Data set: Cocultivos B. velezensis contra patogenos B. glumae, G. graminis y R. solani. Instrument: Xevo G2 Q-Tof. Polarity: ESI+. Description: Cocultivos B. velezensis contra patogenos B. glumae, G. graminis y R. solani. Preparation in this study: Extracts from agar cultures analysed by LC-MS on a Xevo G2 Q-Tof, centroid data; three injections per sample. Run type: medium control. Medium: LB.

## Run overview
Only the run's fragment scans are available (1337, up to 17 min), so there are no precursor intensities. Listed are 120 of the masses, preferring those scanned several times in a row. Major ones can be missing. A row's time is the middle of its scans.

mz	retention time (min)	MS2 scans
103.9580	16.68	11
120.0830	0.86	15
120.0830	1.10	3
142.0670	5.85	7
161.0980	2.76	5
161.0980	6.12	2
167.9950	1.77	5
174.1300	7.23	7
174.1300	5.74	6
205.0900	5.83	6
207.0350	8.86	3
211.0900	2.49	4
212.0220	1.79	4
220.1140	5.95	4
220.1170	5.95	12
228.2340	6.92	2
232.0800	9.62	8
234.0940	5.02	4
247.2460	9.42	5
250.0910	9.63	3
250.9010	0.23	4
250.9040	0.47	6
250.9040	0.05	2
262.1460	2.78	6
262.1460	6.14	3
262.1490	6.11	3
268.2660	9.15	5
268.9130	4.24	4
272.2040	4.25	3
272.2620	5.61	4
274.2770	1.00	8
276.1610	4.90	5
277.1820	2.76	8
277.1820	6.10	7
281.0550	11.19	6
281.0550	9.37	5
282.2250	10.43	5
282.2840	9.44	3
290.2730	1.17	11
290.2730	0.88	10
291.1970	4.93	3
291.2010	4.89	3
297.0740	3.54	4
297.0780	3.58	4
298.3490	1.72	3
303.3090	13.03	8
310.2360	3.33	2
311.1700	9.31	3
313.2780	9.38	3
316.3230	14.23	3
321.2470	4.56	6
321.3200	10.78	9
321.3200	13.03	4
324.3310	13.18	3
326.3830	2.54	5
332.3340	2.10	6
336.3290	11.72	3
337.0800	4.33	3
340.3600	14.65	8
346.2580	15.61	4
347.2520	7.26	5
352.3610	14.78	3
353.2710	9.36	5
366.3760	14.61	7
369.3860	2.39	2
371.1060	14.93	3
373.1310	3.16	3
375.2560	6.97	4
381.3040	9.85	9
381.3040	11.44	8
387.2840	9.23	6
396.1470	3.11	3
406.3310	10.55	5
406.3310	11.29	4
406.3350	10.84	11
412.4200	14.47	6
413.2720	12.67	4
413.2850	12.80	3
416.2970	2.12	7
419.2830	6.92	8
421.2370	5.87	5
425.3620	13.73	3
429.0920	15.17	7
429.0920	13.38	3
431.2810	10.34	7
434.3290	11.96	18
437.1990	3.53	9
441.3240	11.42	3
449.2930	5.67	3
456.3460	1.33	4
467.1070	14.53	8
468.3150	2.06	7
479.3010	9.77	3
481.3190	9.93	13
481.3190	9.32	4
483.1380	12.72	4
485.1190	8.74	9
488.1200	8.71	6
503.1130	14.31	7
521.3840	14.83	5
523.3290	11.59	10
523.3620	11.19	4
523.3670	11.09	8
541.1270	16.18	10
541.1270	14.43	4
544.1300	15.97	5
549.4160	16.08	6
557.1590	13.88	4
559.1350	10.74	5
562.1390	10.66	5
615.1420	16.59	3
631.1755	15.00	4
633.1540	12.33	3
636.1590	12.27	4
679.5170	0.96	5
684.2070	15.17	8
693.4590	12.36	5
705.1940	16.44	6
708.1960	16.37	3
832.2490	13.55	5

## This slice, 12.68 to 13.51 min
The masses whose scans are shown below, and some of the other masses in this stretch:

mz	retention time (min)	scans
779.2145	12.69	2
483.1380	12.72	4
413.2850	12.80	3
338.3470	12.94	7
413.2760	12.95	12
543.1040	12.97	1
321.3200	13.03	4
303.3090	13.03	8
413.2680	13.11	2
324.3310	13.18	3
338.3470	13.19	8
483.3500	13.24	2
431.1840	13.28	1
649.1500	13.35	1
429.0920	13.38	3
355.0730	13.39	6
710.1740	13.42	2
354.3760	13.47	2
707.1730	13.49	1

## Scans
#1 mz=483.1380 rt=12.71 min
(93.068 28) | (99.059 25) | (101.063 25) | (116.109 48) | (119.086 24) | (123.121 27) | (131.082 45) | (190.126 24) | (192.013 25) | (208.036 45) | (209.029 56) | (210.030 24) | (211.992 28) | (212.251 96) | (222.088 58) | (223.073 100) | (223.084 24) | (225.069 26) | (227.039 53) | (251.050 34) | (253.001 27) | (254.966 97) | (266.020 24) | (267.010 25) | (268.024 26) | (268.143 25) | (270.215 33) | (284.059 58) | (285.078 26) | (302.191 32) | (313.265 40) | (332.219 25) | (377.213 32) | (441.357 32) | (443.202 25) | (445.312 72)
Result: By mass alone: 131.082 C5H11N2O2+, 119.086 C9H11+, 116.109 C6H14NO+.

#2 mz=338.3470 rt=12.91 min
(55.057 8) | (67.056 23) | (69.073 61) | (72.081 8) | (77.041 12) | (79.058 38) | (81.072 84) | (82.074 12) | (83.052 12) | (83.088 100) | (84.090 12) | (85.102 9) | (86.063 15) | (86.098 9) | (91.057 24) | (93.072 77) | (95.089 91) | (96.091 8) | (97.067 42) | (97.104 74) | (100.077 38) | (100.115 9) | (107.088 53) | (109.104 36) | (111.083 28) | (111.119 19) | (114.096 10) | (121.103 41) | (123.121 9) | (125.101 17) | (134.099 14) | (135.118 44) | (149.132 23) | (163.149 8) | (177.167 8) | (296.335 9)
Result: By mass alone: 135.118 C10H15+, 86.098 C5H12N+, 85.102 C6H13+, 72.081 C4H10N+.

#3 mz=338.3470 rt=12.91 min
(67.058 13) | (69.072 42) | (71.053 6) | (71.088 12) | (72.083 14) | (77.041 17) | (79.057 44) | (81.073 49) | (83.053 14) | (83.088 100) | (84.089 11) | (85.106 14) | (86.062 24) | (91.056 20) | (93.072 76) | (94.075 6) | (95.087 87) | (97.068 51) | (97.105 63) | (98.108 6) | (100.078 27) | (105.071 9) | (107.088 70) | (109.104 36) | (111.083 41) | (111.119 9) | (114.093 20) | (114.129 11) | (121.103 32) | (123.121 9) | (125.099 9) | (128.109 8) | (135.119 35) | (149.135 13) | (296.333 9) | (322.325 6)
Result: By mass alone: 114.129 C7H16N+, 105.071 C8H9+.

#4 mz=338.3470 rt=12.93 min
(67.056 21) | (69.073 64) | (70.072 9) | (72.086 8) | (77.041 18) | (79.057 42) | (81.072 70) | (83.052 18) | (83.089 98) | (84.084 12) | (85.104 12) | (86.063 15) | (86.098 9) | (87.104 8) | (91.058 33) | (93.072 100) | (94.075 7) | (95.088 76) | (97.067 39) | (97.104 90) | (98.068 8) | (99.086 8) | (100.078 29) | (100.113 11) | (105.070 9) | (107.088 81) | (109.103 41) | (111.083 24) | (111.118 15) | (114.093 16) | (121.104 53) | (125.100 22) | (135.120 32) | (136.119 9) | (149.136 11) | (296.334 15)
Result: By mass alone: 111.118 C8H15+, 105.070 C8H9+, 100.113 C6H14N+.

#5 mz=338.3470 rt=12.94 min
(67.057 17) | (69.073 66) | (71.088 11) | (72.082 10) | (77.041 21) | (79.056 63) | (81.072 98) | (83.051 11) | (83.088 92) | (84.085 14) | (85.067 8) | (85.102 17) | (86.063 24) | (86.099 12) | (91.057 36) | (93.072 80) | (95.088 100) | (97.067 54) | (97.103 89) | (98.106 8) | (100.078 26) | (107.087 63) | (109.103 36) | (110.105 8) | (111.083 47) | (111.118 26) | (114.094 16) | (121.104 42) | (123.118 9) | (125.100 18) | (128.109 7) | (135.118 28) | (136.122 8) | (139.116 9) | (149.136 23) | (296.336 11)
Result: Neutral losses: C2H2O to 296.336. By mass alone: 135.118 C10H15+, 128.109 C7H14NO+, 123.118 C9H15+, 111.118 C8H15+, 109.103 C8H13+, 107.087 C8H11+, 85.102 C6H13+.

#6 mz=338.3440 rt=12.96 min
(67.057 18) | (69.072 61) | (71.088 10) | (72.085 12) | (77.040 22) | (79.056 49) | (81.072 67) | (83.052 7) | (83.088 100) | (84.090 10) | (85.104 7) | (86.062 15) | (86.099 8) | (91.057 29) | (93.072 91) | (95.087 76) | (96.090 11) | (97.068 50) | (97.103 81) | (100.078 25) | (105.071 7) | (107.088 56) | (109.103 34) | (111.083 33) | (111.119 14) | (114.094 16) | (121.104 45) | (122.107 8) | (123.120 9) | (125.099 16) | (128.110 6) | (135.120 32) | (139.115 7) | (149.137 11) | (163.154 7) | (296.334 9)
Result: Ion formula probably C22H44NO+. This scan alone may not settle the call. Much of the strong signal is not assigned to this ion.

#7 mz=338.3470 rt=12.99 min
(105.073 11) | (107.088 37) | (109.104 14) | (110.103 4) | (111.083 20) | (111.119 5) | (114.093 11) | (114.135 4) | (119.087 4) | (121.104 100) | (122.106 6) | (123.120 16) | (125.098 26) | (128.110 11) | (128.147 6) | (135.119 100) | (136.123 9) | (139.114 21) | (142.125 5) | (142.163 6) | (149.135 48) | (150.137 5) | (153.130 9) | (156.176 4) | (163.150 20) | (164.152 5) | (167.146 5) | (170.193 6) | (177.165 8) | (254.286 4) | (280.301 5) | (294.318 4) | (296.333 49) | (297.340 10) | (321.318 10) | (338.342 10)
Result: Ion C22H44NO+, likely [M+H]+ of C22H43NO; structure open. Much of the strong signal is not assigned to this ion.

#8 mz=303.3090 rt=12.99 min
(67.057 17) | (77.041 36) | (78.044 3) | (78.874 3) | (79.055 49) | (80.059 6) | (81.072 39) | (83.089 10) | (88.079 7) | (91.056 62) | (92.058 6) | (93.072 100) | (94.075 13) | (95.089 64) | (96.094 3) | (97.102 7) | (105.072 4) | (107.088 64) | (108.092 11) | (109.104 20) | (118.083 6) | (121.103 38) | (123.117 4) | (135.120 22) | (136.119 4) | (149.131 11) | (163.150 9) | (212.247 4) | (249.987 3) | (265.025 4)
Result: By mass alone: 97.102 C7H13+, 79.055 C6H7+.

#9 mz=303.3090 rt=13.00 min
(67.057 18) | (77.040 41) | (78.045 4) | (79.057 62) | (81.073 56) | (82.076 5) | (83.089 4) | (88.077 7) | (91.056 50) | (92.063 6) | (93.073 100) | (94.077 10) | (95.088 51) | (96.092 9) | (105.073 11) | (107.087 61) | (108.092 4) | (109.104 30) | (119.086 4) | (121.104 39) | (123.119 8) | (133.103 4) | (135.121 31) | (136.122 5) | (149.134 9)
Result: By mass alone: 88.077 C4H10NO+.

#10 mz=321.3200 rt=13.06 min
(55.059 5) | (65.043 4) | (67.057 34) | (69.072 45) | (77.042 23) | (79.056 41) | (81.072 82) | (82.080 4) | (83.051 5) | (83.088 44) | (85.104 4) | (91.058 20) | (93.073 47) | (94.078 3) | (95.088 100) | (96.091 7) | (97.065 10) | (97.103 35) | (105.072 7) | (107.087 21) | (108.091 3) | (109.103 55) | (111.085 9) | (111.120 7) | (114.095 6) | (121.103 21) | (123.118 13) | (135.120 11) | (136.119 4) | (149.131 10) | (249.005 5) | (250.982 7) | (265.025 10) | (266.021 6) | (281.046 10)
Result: By mass alone: 121.103 C9H13+, 109.103 C8H13+, 97.065 C6H9O+.

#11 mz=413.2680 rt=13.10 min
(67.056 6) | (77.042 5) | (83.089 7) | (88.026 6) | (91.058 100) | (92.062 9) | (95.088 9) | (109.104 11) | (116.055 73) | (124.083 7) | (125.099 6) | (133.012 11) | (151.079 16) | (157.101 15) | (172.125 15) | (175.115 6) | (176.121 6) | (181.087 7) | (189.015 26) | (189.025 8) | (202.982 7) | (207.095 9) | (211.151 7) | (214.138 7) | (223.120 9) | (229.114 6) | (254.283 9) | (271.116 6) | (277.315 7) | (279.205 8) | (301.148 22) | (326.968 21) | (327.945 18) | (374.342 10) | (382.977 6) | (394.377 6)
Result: Ion formula probably C24H38NaO4+. The call may need more than this one scan. Much of the strong signal is not assigned to this ion.

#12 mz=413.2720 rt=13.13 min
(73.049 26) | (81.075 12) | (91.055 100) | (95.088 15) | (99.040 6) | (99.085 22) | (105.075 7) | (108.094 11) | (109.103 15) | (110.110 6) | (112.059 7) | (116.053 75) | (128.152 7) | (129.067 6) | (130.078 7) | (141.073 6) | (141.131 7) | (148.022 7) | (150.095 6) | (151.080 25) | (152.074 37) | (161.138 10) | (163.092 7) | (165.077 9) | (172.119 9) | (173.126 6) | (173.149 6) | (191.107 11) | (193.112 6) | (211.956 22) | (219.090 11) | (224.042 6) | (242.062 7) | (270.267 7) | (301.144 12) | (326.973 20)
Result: Ion formula probably C26H37O4+. Much of the strong signal is not assigned to this ion.

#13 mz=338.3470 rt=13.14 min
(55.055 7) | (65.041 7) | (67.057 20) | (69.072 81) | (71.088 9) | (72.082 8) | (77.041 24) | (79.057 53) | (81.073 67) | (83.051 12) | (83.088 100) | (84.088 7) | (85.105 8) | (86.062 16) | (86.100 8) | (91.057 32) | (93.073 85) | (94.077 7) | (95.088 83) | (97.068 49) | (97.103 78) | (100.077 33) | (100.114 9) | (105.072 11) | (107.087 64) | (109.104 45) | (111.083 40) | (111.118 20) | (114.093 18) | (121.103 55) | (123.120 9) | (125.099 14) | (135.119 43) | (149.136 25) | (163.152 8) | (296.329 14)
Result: By mass alone: 114.093 C6H12NO+, 111.118 C8H15+, 55.055 C4H7+.

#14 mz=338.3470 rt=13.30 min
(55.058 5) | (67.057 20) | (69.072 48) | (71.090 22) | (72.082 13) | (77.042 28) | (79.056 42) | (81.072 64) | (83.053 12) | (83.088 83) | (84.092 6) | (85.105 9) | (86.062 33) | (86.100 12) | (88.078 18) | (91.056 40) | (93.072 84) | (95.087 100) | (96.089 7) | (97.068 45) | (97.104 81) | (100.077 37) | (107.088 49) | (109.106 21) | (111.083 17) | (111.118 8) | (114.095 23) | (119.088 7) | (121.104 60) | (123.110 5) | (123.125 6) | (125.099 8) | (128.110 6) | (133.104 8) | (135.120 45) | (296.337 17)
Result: By mass alone: 111.118 C8H15+, 100.077 C5H10NO+, 95.087 C7H11+, 91.056 C7H7+. Possible markers: 91.056 (benzyl or tropylium).

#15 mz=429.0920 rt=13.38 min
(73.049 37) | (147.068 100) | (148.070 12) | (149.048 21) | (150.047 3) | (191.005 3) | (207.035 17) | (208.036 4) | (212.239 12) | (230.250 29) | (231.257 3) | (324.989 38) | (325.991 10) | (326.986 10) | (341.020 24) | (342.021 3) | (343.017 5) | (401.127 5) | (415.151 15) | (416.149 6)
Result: Likely siloxane background ion. Confidence 0.95.

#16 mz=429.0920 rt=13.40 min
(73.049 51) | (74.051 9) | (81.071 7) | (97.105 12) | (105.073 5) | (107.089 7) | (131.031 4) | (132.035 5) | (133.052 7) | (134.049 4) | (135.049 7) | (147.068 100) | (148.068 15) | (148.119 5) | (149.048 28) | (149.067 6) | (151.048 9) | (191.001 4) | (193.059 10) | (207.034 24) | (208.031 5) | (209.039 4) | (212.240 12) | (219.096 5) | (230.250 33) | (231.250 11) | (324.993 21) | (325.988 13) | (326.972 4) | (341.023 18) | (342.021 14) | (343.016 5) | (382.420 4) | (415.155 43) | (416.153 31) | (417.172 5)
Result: Likely siloxane background ion. Confidence 0.95.

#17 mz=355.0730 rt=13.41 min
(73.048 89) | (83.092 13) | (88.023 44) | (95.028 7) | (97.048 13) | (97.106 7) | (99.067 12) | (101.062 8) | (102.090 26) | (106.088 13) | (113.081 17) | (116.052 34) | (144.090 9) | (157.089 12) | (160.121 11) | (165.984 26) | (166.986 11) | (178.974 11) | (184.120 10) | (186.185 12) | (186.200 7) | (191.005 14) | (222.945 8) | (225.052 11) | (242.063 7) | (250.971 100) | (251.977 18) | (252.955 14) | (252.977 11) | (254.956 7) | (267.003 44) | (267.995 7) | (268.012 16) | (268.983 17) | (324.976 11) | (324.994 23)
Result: By mass alone: 106.088 C4H12NO2+.

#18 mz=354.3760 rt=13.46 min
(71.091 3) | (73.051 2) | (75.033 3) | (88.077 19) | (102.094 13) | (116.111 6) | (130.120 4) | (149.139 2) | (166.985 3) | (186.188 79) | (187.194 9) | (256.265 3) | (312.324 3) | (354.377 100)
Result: Ion formula probably C23H48NO+.

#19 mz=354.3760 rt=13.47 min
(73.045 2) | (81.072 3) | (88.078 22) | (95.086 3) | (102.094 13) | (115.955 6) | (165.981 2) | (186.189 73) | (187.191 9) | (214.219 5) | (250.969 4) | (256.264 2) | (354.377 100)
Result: Ion formula probably C23H48NO+. Much of the strong signal is not assigned to this ion.

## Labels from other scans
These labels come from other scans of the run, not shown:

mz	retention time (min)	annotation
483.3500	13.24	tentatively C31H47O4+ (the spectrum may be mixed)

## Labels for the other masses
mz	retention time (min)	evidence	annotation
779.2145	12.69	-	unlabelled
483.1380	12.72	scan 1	unlabelled
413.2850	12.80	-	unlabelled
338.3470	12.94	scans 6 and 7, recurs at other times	probably C22H43NO [M+H]+ (the spectrum may be mixed) (perhaps background, or a peak's tail)
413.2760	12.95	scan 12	tentatively C26H37O4+ (the spectrum may be mixed)
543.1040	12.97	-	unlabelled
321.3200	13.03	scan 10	unlabelled
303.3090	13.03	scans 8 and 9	unlabelled
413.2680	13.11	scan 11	tentatively C24H38NaO4+ (the spectrum may be mixed)
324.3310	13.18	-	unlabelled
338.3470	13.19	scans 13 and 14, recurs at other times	unlabelled (perhaps background, or a peak's tail)
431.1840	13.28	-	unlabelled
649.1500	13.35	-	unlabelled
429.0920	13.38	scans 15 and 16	probably a siloxane background ion
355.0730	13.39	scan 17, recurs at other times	unlabelled (perhaps background, or a peak's tail)
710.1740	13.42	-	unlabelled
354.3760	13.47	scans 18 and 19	tentatively C23H48NO+
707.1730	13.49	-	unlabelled